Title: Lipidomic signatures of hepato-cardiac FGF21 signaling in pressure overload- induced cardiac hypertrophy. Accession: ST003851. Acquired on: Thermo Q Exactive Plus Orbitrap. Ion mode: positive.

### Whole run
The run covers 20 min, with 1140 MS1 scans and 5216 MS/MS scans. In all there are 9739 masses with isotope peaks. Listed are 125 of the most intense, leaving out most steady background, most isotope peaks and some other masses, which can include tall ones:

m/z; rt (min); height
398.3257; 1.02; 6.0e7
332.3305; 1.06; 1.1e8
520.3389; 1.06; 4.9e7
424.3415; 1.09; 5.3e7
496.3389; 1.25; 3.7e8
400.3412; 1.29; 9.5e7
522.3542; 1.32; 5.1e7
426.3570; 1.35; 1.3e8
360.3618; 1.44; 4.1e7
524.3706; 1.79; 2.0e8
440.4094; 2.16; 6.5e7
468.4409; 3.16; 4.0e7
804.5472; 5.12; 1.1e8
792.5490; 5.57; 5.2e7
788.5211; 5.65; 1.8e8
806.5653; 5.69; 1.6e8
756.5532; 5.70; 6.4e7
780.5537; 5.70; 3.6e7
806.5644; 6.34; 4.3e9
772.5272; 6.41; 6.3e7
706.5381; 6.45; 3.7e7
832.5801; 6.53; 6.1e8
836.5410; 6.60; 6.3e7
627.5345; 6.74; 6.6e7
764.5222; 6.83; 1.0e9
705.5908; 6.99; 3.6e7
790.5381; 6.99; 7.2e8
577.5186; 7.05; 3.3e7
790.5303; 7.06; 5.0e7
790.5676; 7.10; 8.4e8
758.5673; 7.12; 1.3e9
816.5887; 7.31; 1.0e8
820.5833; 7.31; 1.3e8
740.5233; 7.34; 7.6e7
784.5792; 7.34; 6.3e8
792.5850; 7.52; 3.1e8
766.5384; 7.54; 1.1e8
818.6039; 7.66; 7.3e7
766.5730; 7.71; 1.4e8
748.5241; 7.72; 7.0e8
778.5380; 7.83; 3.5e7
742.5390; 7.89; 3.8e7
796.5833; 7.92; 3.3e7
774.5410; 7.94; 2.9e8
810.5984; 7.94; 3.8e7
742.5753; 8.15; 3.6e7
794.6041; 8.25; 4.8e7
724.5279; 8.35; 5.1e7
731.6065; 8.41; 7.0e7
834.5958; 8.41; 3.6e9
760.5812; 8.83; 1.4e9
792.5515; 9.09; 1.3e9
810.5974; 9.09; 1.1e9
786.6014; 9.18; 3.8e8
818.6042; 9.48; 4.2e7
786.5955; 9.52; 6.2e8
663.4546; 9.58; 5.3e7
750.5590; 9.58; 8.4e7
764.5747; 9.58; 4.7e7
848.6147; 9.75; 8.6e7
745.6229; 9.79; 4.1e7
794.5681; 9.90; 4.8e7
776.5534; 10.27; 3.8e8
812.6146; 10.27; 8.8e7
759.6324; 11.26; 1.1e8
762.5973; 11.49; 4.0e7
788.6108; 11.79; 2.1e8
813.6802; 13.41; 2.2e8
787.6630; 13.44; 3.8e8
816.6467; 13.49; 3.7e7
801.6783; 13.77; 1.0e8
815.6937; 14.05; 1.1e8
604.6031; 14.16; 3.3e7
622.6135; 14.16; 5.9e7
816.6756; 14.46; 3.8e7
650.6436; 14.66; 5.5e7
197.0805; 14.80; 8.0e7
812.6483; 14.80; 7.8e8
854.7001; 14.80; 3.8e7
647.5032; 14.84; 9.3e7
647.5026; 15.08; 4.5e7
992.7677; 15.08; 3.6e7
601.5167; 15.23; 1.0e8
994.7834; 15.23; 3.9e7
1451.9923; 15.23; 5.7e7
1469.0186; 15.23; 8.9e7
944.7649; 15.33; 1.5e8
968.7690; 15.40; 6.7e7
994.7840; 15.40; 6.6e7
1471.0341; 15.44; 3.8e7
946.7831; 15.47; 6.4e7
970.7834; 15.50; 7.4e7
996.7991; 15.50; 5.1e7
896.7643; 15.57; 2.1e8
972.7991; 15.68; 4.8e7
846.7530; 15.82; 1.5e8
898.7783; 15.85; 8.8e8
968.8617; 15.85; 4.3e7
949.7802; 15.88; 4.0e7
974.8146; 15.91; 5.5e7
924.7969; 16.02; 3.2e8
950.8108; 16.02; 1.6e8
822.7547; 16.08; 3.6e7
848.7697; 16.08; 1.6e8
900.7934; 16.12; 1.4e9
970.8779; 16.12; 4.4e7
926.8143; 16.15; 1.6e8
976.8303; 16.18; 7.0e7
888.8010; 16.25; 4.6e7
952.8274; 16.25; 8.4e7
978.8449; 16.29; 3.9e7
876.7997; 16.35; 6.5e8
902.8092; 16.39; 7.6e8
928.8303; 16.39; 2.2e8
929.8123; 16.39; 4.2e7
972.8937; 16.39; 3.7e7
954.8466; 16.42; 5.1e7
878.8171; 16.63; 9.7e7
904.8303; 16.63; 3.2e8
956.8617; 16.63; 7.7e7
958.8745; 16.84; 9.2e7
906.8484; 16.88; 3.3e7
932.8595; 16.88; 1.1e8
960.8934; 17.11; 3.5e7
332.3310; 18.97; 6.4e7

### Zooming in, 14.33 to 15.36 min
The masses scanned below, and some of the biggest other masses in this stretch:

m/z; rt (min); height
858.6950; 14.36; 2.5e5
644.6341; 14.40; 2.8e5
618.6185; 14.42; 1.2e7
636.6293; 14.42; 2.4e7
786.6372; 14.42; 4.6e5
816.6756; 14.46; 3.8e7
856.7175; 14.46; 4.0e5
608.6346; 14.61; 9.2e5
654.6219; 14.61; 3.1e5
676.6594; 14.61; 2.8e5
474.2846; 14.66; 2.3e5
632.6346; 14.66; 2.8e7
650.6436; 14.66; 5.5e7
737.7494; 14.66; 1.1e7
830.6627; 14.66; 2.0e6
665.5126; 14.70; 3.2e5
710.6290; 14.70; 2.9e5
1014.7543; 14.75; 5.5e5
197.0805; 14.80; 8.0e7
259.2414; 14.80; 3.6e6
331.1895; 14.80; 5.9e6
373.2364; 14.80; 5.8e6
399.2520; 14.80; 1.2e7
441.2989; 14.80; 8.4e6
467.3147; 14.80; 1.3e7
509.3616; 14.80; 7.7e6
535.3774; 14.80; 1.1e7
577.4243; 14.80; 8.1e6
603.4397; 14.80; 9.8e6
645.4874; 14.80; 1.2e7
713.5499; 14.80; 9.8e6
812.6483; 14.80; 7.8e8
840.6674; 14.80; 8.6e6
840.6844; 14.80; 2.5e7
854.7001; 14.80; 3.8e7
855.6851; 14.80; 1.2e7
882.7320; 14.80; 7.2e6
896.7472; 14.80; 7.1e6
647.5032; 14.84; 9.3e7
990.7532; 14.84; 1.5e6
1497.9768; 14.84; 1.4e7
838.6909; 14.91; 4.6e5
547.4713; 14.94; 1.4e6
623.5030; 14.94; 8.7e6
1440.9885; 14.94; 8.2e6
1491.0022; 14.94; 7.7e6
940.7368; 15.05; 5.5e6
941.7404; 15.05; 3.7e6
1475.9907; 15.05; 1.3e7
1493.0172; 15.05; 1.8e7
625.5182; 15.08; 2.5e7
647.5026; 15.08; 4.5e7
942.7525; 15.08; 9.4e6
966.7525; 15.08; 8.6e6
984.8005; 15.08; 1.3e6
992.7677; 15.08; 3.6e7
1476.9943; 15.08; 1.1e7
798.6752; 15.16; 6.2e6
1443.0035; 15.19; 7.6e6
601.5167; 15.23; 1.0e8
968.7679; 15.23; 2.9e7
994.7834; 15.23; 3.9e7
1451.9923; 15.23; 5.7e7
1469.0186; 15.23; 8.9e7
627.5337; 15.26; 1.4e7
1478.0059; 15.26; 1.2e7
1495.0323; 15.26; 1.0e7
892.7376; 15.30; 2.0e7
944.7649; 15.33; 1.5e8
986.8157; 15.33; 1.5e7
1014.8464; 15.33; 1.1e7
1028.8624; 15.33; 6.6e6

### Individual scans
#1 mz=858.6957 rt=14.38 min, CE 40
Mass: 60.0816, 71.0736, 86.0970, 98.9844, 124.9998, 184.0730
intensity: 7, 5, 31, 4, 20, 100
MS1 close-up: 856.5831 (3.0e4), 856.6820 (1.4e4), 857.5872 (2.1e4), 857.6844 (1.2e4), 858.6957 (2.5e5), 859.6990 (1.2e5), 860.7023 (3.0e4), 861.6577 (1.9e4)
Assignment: [M+H]+ of PC 41:1, C49H96NO8P (rule-based lipid annotation).
Peak formulas, by exact mass:
- m/z 60.0816 C3H10N+
- m/z 86.0970 C5H12N+
- m/z 98.9844 H4O4P+
- m/z 124.9998 C2H6O4P+
- m/z 184.0730 C5H15NO4P+

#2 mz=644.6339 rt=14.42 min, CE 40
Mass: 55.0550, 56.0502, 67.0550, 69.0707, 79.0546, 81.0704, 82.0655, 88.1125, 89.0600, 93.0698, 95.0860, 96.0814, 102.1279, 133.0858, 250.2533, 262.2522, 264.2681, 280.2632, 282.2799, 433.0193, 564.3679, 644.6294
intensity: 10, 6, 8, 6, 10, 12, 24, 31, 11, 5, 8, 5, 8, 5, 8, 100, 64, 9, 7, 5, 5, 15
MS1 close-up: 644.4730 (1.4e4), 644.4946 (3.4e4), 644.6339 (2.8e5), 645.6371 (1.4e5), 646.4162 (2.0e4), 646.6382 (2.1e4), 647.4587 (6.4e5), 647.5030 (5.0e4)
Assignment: Cer 43:2;O2, C43H83NO3, [M+H-H2O]+; ceramide by its class-specific fragments.
Peak formulas, by exact mass:
- m/z 55.0550 C4H7+
- m/z 56.0502 C3H6N+
- m/z 67.0550 C5H7+
- m/z 69.0707 C5H9+
- m/z 79.0546 C6H7+
- m/z 81.0704 C6H9+
- m/z 82.0655 C5H8N+
- m/z 88.1125 C5H14N+
- m/z 93.0698 C7H9+
- m/z 95.0860 C7H11+
- m/z 96.0814 C6H10N+
- m/z 102.1279 C6H16N+
- m/z 250.2533 C17H32N+
- m/z 262.2522 C18H32N+
- m/z 264.2681 C18H34N+
- m/z 280.2632 C18H34NO+
- m/z 282.2799 C18H36NO+
- m/z 644.6294 C43H82NO2+ precursor

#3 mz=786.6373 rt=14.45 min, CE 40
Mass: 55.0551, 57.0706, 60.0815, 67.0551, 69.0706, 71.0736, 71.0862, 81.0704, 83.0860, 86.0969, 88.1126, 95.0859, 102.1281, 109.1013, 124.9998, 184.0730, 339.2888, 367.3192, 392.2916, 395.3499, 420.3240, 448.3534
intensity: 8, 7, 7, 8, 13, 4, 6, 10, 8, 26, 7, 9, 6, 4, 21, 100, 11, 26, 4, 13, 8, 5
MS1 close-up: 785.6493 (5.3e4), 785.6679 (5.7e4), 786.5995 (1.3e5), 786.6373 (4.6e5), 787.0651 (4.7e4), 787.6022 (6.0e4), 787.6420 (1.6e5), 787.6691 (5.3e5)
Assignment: Composition C45H89NO7P+; not identified further. Class: Glycerophospholipids.
Peak formulas, by exact mass:
- m/z 55.0551 C4H7+
- m/z 57.0706 C4H9+
- m/z 60.0815 C3H10N+
- m/z 67.0551 C5H7+
- m/z 69.0706 C5H9+
- m/z 71.0862 C5H11+
- m/z 81.0704 C6H9+
- m/z 83.0860 C6H11+
- m/z 86.0969 C5H12N+
- m/z 88.1126 C5H14N+
- m/z 95.0859 C7H11+
- m/z 102.1281 C6H16N+
- m/z 109.1013 C8H13+
- m/z 124.9998 C2H6O4P+
- m/z 184.0730 C5H15NO4P+
- m/z 339.2888 C21H39O3+
- m/z 392.2916 C20H43NO4P+
- m/z 420.3240 C22H47NO4P+

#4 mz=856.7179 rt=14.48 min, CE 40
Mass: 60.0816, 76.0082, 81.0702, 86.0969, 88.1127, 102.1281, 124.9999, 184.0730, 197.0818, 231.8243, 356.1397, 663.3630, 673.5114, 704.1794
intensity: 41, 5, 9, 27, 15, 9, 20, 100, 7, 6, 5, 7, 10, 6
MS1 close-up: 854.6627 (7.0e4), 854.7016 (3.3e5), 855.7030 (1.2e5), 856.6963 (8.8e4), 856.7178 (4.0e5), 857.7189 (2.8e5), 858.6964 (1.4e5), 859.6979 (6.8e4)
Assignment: Lipid: PC O-42:2 (C50H98NO7P, [M+H]+).
Peak formulas, by exact mass:
- m/z 60.0816 C3H10N+
- m/z 81.0702 C6H9+
- m/z 86.0969 C5H12N+
- m/z 88.1127 C5H14N+
- m/z 102.1281 C6H16N+
- m/z 124.9999 C2H6O4P+
- m/z 184.0730 C5H15NO4P+
- m/z 197.0818 C10H13O4+

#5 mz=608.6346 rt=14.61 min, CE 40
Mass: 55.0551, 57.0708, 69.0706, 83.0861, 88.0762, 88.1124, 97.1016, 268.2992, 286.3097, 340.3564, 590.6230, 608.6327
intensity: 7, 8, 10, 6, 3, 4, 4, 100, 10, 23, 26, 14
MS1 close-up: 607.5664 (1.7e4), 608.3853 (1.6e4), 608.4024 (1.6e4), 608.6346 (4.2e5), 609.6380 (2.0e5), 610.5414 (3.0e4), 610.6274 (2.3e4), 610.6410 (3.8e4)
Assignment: Likely formula C40H81NO2 ([M+H]+, ion C40H82NO2+).
Peak formulas, by exact mass:
- m/z 55.0551 C4H7+
- m/z 57.0708 C4H9+
- m/z 69.0706 C5H9+
- m/z 83.0861 C6H11+
- m/z 97.1016 C7H13+
- m/z 268.2992 C18H38N+
- m/z 286.3097 C18H40NO+
- m/z 340.3564 C22H46NO+
- m/z 590.6230 C40H80NO+
- m/z 608.6327 C40H82NO2+ precursor

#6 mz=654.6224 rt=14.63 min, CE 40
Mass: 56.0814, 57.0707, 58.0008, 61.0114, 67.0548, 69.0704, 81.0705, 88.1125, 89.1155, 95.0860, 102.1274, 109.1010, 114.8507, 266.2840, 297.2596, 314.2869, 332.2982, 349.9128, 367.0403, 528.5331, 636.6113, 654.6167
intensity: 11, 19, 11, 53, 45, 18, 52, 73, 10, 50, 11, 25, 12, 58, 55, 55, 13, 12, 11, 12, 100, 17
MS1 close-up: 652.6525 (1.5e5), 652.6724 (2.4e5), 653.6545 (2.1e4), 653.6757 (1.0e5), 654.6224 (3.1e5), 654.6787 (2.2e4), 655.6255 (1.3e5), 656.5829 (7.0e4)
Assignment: By mass alone: 109.1010 C8H13+, 102.1274 C6H16N+, 95.0860 C7H11+, 88.1125 C5H14N+, 81.0705 C6H9+, 69.0704 C5H9+, 67.0548 C5H7+, 57.0707 C4H9+.

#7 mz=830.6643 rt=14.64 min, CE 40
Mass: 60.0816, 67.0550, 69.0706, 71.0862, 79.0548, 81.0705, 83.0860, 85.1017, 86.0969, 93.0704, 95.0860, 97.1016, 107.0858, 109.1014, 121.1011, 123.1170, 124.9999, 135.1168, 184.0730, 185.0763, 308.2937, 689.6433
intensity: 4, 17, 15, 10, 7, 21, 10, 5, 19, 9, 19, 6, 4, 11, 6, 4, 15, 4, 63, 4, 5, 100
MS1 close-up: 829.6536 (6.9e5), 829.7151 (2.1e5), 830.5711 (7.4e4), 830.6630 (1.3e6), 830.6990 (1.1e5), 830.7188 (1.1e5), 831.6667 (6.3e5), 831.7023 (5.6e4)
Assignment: Composition C47H93NO8P+; not identified further.
Peak formulas, by exact mass:
- m/z 60.0816 C3H10N+
- m/z 67.0550 C5H7+
- m/z 69.0706 C5H9+
- m/z 71.0862 C5H11+
- m/z 79.0548 C6H7+
- m/z 81.0705 C6H9+
- m/z 83.0860 C6H11+
- m/z 85.1017 C6H13+
- m/z 86.0969 C5H12N+
- m/z 93.0704 C7H9+
- m/z 95.0860 C7H11+
- m/z 97.1016 C7H13+
- m/z 107.0858 C8H11+
- m/z 109.1014 C8H13+
- m/z 121.1011 C9H13+
- m/z 124.9999 C2H6O4P+
- m/z 184.0730 C5H15NO4P+
- m/z 689.6433 C45H85O4+

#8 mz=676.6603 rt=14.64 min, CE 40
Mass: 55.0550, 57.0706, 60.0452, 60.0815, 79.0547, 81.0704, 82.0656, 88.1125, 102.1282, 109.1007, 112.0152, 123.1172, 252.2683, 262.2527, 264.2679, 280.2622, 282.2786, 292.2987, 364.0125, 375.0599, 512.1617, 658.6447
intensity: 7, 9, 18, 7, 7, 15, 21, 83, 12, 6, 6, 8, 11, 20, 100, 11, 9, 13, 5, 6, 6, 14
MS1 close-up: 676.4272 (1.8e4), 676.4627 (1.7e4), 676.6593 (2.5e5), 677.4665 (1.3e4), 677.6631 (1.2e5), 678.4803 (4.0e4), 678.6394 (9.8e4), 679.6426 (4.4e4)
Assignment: ceramide; Cer 18:1;O2/26:1; C44H85NO3; [M+H]+. Double-bond positions are not determined.
Peak formulas, by exact mass:
- m/z 55.0550 C4H7+
- m/z 57.0706 C4H9+
- m/z 60.0452 C2H6NO+
- m/z 79.0547 C6H7+
- m/z 81.0704 C6H9+
- m/z 82.0656 C5H8N+
- m/z 88.1125 C5H14N+
- m/z 102.1282 C6H16N+
- m/z 109.1007 C8H13+
- m/z 123.1172 C9H15+
- m/z 252.2683 C17H34N+
- m/z 262.2527 C18H32N+
- m/z 264.2679 C18H34N+
- m/z 282.2786 C18H36NO+

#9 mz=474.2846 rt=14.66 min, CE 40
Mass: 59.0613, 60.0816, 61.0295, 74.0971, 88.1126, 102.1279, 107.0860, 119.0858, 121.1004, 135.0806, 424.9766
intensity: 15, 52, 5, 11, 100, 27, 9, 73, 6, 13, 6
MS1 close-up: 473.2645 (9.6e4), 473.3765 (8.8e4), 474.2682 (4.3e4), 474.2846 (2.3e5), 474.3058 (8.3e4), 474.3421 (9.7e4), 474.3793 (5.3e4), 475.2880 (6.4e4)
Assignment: By mass alone: 119.0858 C9H11+, 107.0860 C8H11+, 102.1279 C6H16N+, 88.1126 C5H14N+, 74.0971 C4H12N+, 60.0816 C3H10N+, 59.0613 C2H7N2+. The spectrum may be mixed.

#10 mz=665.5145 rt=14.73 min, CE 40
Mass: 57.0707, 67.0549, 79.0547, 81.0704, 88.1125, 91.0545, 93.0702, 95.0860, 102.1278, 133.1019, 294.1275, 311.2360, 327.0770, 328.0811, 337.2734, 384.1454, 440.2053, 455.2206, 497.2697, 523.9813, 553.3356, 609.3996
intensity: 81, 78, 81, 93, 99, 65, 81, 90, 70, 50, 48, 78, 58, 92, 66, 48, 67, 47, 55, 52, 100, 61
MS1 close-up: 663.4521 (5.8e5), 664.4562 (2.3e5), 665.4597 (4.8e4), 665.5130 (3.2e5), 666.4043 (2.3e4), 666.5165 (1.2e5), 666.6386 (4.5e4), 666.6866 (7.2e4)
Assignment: Best ion formula, uncertain: C43H69O5+. Much of the strong signal is not assigned to this ion.

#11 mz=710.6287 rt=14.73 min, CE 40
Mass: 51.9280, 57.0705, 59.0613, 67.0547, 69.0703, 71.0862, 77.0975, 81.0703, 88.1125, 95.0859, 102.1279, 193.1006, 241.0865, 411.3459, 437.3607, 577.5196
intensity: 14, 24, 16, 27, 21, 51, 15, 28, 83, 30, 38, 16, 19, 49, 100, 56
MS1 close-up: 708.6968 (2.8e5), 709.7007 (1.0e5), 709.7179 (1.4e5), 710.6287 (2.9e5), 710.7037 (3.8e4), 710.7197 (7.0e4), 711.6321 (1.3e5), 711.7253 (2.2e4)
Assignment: Composition C43H84NO6+; not identified further.
Peak formulas, by exact mass:
- m/z 57.0705 C4H9+
- m/z 67.0547 C5H7+
- m/z 69.0703 C5H9+
- m/z 71.0862 C5H11+
- m/z 81.0703 C6H9+
- m/z 95.0859 C7H11+
- m/z 193.1006 C15H13+
- m/z 411.3459 C25H47O4+
- m/z 577.5196 C37H69O4+

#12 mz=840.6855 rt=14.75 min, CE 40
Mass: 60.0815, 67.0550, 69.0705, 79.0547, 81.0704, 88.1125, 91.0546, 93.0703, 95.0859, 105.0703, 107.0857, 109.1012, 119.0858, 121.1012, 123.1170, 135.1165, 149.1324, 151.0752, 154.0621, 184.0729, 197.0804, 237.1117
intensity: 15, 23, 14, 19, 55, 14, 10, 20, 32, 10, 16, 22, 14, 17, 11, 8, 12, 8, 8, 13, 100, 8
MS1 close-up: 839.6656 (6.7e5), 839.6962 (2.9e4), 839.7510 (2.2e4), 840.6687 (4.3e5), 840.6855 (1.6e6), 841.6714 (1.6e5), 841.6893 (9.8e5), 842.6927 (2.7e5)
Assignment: By mass alone: 149.1324 C11H17+, 135.1165 C10H15+, 123.1170 C9H15+, 121.1012 C9H13+, 119.0858 C9H11+, 109.1012 C8H13+, 107.0857 C8H11+, 105.0703 C8H9+, 95.0859 C7H11+, 93.0703 C7H9+, 91.0546 C7H7+, 88.1125 C5H14N+, 81.0704 C6H9+, 79.0547 C6H7+, 69.0705 C5H9+, 67.0550 C5H7+, 60.0815 C3H10N+.

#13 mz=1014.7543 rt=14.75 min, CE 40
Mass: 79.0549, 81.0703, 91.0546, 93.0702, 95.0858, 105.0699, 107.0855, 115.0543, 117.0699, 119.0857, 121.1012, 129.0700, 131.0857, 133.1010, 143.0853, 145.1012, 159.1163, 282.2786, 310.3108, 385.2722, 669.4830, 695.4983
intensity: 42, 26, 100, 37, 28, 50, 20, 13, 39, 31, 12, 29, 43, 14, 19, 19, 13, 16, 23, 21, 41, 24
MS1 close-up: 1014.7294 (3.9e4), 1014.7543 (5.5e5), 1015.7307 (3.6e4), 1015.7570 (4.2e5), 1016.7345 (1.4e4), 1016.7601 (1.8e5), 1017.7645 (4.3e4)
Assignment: Composition C67H100NO6+; not identified further. Class: Glycerolipids.
Peak formulas, by exact mass:
- m/z 79.0549 C6H7+
- m/z 81.0703 C6H9+
- m/z 91.0546 C7H7+
- m/z 93.0702 C7H9+
- m/z 95.0858 C7H11+
- m/z 105.0699 C8H9+
- m/z 107.0855 C8H11+
- m/z 115.0543 C9H7+
- m/z 117.0699 C9H9+
- m/z 119.0857 C9H11+
- m/z 121.1012 C9H13+
- m/z 129.0700 C10H9+
- m/z 131.0857 C10H11+
- m/z 133.1010 C10H13+
- m/z 143.0853 C11H11+
- m/z 145.1012 C11H13+
- m/z 282.2786 C18H36NO+
- m/z 310.3108 C20H40NO+

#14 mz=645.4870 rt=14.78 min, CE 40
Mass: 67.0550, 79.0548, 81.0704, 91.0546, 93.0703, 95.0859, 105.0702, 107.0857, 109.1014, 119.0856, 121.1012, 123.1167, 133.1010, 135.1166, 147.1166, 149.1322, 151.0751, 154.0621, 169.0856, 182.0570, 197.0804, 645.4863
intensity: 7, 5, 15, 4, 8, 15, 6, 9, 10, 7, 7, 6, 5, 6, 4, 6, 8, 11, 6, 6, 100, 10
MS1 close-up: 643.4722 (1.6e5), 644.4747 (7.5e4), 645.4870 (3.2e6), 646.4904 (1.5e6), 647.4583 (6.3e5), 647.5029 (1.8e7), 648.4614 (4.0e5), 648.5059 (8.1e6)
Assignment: Composition C41H66NaO4+; not identified further. This ion alone may not settle the call.
Peak formulas, by exact mass:
- m/z 67.0550 C5H7+
- m/z 79.0548 C6H7+
- m/z 81.0704 C6H9+
- m/z 91.0546 C7H7+
- m/z 93.0703 C7H9+
- m/z 95.0859 C7H11+
- m/z 105.0702 C8H9+
- m/z 107.0857 C8H11+
- m/z 109.1014 C8H13+
- m/z 119.0856 C9H11+
- m/z 121.1012 C9H13+
- m/z 123.1167 C9H15+
- m/z 133.1010 C10H13+
- m/z 135.1166 C10H15+
- m/z 147.1166 C11H15+
- m/z 149.1322 C11H17+
- m/z 151.0751 C9H11O2+
- m/z 154.0621 C8H10O3+•
- m/z 169.0856 C9H13O3+
- m/z 197.0804 C10H13O4+
- m/z 645.4863 C41H66NaO4+ precursor

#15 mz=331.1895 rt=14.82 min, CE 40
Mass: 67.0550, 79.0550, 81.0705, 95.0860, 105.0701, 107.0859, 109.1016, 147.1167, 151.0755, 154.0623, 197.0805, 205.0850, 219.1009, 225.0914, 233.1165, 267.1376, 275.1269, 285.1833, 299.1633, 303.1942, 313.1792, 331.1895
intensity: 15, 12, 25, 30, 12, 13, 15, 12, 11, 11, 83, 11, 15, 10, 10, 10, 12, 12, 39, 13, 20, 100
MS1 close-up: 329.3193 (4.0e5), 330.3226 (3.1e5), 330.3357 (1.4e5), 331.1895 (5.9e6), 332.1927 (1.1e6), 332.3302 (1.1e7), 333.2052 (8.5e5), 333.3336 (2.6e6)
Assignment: Composition C20H27O4+; not identified further.
Peak formulas, by exact mass:
- m/z 67.0550 C5H7+
- m/z 79.0550 C6H7+
- m/z 81.0705 C6H9+
- m/z 95.0860 C7H11+
- m/z 105.0701 C8H9+
- m/z 107.0859 C8H11+
- m/z 109.1016 C8H13+
- m/z 147.1167 C11H15+
- m/z 151.0755 C9H11O2+
- m/z 154.0623 C8H10O3+•
- m/z 197.0805 C10H13O4+
- m/z 219.1009 C13H15O3+
- m/z 233.1165 C14H17O3+
- m/z 267.1376 C18H19O2+
- m/z 299.1633 C19H23O3+
- m/z 313.1792 C20H25O3+
- m/z 331.1895 C20H27O4+ precursor

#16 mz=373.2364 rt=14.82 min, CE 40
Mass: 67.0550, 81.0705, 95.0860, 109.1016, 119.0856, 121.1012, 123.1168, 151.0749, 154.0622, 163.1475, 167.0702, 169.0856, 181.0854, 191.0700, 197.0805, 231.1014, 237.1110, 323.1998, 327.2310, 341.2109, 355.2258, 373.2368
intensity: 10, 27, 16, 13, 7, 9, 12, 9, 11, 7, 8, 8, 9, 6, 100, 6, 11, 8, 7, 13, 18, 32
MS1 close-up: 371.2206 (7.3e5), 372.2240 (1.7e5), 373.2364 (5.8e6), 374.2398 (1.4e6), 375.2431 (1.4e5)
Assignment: Composition C23H33O4+; not identified further.
Peak formulas, by exact mass:
- m/z 67.0550 C5H7+
- m/z 81.0705 C6H9+
- m/z 95.0860 C7H11+
- m/z 109.1016 C8H13+
- m/z 119.0856 C9H11+
- m/z 121.1012 C9H13+
- m/z 123.1168 C9H15+
- m/z 151.0749 C9H11O2+
- m/z 154.0622 C8H10O3+•
- m/z 167.0702 C9H11O3+
- m/z 169.0856 C9H13O3+
- m/z 181.0854 C10H13O3+
- m/z 191.0700 C11H11O3+
- m/z 197.0805 C10H13O4+
- m/z 231.1014 C14H15O3+
- m/z 323.1998 C22H27O2+
- m/z 327.2310 C22H31O2+
- m/z 341.2109 C22H29O3+
- m/z 355.2258 C23H31O3+
- m/z 373.2368 C23H33O4+ precursor

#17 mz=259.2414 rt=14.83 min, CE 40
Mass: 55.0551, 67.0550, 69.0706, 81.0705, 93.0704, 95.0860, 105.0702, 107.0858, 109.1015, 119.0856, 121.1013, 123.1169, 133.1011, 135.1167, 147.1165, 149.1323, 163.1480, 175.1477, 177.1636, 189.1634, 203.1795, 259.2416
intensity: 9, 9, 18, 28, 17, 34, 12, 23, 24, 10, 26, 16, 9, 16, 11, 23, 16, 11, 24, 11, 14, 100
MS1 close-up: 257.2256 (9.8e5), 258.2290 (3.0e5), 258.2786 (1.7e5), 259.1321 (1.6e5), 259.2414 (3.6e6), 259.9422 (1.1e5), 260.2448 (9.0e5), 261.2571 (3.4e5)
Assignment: Composition C19H31+; not identified further.
Peak formulas, by exact mass:
- m/z 55.0551 C4H7+
- m/z 67.0550 C5H7+
- m/z 69.0706 C5H9+
- m/z 81.0705 C6H9+
- m/z 93.0704 C7H9+
- m/z 95.0860 C7H11+
- m/z 105.0702 C8H9+
- m/z 107.0858 C8H11+
- m/z 109.1015 C8H13+
- m/z 119.0856 C9H11+
- m/z 121.1013 C9H13+
- m/z 123.1169 C9H15+
- m/z 133.1011 C10H13+
- m/z 135.1167 C10H15+
- m/z 147.1165 C11H15+
- m/z 149.1323 C11H17+
- m/z 163.1480 C12H19+
- m/z 175.1477 C13H19+
- m/z 177.1636 C13H21+
- m/z 189.1634 C14H21+
- m/z 203.1795 C15H23+
- m/z 259.2416 C19H31+ precursor

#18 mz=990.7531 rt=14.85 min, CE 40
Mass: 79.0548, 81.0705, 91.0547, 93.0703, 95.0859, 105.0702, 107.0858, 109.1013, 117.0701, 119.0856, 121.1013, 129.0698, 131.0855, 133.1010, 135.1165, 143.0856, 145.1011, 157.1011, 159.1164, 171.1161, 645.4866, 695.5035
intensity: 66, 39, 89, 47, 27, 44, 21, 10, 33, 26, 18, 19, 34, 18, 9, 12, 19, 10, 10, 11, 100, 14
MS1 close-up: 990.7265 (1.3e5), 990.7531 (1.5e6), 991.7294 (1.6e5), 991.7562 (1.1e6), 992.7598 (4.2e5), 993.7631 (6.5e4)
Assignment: Composition C65H100NO6+; not identified further. Class: Glycerolipids.
Peak formulas, by exact mass:
- m/z 79.0548 C6H7+
- m/z 81.0705 C6H9+
- m/z 91.0547 C7H7+
- m/z 93.0703 C7H9+
- m/z 95.0859 C7H11+
- m/z 105.0702 C8H9+
- m/z 107.0858 C8H11+
- m/z 109.1013 C8H13+
- m/z 117.0701 C9H9+
- m/z 119.0856 C9H11+
- m/z 121.1013 C9H13+
- m/z 129.0698 C10H9+
- m/z 131.0855 C10H11+
- m/z 133.1010 C10H13+
- m/z 135.1165 C10H15+
- m/z 143.0856 C11H11+
- m/z 145.1011 C11H13+
- m/z 157.1011 C12H13+
- m/z 159.1164 C12H15+
- m/z 645.4866 C43H65O4+
- m/z 695.5035 C47H67O4+

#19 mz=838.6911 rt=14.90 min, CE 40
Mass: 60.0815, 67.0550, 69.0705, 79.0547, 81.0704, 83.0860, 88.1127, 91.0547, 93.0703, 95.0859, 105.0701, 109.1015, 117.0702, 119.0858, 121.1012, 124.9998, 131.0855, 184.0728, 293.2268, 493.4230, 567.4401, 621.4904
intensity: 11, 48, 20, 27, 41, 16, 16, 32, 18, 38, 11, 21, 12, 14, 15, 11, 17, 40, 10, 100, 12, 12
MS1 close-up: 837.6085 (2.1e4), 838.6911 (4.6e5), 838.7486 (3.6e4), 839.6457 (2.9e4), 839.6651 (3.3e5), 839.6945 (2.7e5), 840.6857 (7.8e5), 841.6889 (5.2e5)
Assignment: By mass alone: 131.0855 C10H11+, 121.1012 C9H13+, 119.0858 C9H11+, 117.0702 C9H9+, 109.1015 C8H13+, 105.0701 C8H9+, 95.0859 C7H11+, 93.0703 C7H9+, 91.0547 C7H7+, 88.1127 C5H14N+, 83.0860 C6H11+, 81.0704 C6H9+, 79.0547 C6H7+, 69.0705 C5H9+, 67.0550 C5H7+, 60.0815 C3H10N+.

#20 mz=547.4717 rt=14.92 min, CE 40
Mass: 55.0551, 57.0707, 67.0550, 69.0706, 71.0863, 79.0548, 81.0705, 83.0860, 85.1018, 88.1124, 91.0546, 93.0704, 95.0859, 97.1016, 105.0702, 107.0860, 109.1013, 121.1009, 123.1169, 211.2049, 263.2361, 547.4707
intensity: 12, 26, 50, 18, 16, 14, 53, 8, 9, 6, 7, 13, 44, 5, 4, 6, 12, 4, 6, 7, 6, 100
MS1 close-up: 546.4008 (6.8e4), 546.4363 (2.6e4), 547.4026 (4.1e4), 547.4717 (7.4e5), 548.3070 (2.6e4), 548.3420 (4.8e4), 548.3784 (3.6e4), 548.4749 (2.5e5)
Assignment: Likely formula C35H64O5 ([M+H-H2O]+, ion C35H63O4+).
Peak formulas, by exact mass:
- m/z 55.0551 C4H7+
- m/z 57.0707 C4H9+
- m/z 67.0550 C5H7+
- m/z 69.0706 C5H9+
- m/z 71.0863 C5H11+
- m/z 79.0548 C6H7+
- m/z 81.0705 C6H9+
- m/z 83.0860 C6H11+
- m/z 85.1018 C6H13+
- m/z 91.0546 C7H7+
- m/z 93.0704 C7H9+
- m/z 95.0859 C7H11+
- m/z 97.1016 C7H13+
- m/z 105.0702 C8H9+
- m/z 107.0860 C8H11+
- m/z 109.1013 C8H13+
- m/z 121.1009 C9H13+
- m/z 123.1169 C9H15+
- m/z 547.4707 C35H63O4+ precursor

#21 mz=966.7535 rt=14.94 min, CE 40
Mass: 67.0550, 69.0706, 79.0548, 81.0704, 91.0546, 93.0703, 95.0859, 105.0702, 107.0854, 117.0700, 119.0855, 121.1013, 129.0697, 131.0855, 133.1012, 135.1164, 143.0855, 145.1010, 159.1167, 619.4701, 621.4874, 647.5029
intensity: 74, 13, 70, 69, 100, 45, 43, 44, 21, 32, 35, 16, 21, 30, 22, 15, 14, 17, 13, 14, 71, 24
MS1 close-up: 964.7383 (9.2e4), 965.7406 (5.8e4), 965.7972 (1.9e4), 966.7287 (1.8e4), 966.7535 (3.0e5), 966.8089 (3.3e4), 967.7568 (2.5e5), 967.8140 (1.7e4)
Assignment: Composition C63H100NO6+; not identified further. Class: Glycerolipids.
Peak formulas, by exact mass:
- m/z 67.0550 C5H7+
- m/z 69.0706 C5H9+
- m/z 79.0548 C6H7+
- m/z 81.0704 C6H9+
- m/z 91.0546 C7H7+
- m/z 93.0703 C7H9+
- m/z 95.0859 C7H11+
- m/z 105.0702 C8H9+
- m/z 107.0854 C8H11+
- m/z 117.0700 C9H9+
- m/z 119.0855 C9H11+
- m/z 121.1013 C9H13+
- m/z 129.0697 C10H9+
- m/z 131.0855 C10H11+
- m/z 133.1012 C10H13+
- m/z 135.1164 C10H15+
- m/z 143.0855 C11H11+
- m/z 145.1010 C11H13+
- m/z 159.1167 C12H15+
- m/z 621.4874 C41H65O4+
- m/z 647.5029 C43H67O4+

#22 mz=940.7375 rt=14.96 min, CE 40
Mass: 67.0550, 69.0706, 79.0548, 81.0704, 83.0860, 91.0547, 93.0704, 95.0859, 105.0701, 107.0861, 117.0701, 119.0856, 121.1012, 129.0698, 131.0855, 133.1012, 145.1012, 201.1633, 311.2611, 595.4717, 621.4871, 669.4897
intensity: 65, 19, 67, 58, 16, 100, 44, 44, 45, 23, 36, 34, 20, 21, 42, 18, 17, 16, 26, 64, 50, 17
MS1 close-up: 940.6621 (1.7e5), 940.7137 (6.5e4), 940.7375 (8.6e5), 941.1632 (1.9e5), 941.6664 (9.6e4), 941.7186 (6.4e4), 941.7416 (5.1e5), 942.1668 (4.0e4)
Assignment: Composition C61H98NO6+; not identified further. Class: Glycerolipids.
Peak formulas, by exact mass:
- m/z 67.0550 C5H7+
- m/z 69.0706 C5H9+
- m/z 79.0548 C6H7+
- m/z 81.0704 C6H9+
- m/z 83.0860 C6H11+
- m/z 91.0547 C7H7+
- m/z 93.0704 C7H9+
- m/z 95.0859 C7H11+
- m/z 105.0701 C8H9+
- m/z 107.0861 C8H11+
- m/z 117.0701 C9H9+
- m/z 119.0856 C9H11+
- m/z 121.1012 C9H13+
- m/z 129.0698 C10H9+
- m/z 131.0855 C10H11+
- m/z 133.1012 C10H13+
- m/z 145.1012 C11H13+
- m/z 201.1633 C15H21+
- m/z 595.4717 C39H63O4+
- m/z 621.4871 C41H65O4+
- m/z 669.4897 C45H65O4+

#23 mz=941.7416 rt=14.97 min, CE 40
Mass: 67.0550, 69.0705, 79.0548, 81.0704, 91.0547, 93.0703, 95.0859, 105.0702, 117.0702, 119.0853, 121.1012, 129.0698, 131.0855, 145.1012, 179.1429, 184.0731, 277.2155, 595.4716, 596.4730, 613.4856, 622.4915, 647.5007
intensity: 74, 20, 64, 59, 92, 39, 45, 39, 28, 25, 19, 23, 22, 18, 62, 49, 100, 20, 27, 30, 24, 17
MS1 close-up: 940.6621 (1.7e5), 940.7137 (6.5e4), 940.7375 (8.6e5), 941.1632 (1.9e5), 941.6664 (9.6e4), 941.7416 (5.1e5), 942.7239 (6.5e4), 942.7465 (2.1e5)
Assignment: By mass alone: 145.1012 C11H13+, 131.0855 C10H11+, 129.0698 C10H9+, 121.1012 C9H13+, 119.0853 C9H11+, 117.0702 C9H9+, 105.0702 C8H9+, 95.0859 C7H11+, 93.0703 C7H9+, 91.0547 C7H7+, 81.0704 C6H9+, 79.0548 C6H7+, 69.0705 C5H9+, 67.0550 C5H7+.

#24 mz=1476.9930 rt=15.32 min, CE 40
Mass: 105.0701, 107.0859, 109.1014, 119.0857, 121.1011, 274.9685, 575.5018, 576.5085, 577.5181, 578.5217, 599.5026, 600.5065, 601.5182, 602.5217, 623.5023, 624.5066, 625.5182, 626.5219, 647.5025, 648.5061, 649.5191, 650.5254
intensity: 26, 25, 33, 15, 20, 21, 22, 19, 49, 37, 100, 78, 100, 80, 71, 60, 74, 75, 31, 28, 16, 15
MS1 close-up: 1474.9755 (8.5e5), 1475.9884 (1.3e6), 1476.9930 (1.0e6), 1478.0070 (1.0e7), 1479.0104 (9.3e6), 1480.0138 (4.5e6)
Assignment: Best ion formula, uncertain: C81H146NaO17P2+. The selected precursor is its M+1 isotope peak.

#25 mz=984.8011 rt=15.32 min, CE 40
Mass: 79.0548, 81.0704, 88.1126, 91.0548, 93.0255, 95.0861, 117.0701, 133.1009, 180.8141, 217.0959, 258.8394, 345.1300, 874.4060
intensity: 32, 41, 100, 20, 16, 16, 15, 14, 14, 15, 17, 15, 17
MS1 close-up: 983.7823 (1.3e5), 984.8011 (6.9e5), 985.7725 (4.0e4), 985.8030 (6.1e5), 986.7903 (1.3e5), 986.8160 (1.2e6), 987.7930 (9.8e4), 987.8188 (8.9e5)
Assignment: Best ion formula, uncertain: C64H106NO6+.
Peak formulas, by exact mass:
- m/z 79.0548 C6H7+
- m/z 81.0704 C6H9+
- m/z 91.0548 C7H7+
- m/z 95.0861 C7H11+
- m/z 117.0701 C9H9+
- m/z 133.1009 C10H13+
- m/z 345.1300 C26H17O+

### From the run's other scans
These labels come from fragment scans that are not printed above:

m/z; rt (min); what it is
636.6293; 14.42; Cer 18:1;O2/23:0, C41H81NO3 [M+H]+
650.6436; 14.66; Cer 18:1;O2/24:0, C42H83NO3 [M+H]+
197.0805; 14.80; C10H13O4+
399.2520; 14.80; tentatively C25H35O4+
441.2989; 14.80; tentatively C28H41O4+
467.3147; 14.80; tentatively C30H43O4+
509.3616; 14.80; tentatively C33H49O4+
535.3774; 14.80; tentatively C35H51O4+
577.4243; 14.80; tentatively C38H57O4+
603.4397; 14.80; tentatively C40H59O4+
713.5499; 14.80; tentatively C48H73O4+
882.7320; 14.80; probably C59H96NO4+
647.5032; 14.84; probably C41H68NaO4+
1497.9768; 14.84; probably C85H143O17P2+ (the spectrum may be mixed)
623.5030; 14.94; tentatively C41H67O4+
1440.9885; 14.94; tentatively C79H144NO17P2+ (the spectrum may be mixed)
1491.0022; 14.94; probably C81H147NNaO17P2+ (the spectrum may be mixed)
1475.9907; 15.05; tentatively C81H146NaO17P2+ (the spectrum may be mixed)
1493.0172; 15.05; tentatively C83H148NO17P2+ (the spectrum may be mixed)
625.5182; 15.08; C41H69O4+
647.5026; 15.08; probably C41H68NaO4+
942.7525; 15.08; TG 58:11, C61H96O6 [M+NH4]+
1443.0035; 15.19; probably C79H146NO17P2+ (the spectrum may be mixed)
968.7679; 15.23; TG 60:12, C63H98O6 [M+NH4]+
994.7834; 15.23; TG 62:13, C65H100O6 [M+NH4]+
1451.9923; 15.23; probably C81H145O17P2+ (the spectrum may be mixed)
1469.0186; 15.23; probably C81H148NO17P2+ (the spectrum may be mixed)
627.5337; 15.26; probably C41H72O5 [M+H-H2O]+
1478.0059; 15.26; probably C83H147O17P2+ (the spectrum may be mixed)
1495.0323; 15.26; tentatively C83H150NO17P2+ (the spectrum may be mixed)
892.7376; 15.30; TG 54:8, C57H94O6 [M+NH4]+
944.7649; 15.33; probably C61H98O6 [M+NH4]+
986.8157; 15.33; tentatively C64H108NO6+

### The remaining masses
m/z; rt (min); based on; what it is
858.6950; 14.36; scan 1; PC 41:1, C49H96NO8P [M+H]+
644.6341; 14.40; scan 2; Cer 43:2;O2, C43H83NO3 [M+H-H2O]+
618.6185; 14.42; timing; probably [M+H-H2O]+ of the molecule that gives 636.6293 (Cer 18:1;O2/23:0)
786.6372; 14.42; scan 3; C45H89NO7P+
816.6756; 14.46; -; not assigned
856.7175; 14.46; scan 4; PC O-42:2, C50H98NO7P [M+H]+
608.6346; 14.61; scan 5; probably C40H81NO2 [M+H]+
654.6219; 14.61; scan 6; not assigned
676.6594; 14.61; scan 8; Cer 18:1;O2/26:1, C44H85NO3 [M+H]+
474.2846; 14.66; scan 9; not assigned
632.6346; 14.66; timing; probably [M+H-H2O]+ of the molecule that gives 650.6436 (Cer 18:1;O2/24:0)
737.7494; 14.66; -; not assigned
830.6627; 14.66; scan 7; C47H93NO8P+
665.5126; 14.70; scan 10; tentatively C43H69O5+ (the spectrum may be mixed)
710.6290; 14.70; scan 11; C43H84NO6+
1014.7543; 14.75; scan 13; C67H100NO6+
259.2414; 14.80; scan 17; C19H31+
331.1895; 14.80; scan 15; C20H27O4+
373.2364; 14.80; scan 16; C23H33O4+
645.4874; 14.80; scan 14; probably C41H66NaO4+
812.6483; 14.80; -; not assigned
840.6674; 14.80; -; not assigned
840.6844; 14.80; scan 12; not assigned
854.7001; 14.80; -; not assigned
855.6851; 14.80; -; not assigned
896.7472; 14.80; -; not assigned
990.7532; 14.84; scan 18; C65H100NO6+
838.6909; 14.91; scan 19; not assigned
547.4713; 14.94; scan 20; probably C35H64O5 [M+H-H2O]+
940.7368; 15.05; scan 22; C61H98NO6+
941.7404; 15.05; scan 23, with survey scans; probably an isotope peak of 940.7368
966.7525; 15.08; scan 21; C63H100NO6+
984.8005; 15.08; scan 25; tentatively C64H106NO6+
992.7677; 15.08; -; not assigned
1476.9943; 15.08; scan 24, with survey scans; probably an isotope peak of 1475.9907
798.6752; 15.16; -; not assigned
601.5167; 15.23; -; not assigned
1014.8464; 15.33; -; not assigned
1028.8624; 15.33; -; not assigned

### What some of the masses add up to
- At 14.42 min, 2 masses probably come from one molecule, Cer 18:1;O2/23:0 (C41H81NO3): 636.6293 [M+H]+ and 618.6185 [M+H-H2O]+.
- At 14.66 min, 2 masses probably come from one molecule, Cer 18:1;O2/24:0 (C42H83NO3): 650.6436 [M+H]+ and 632.6346 [M+H-H2O]+.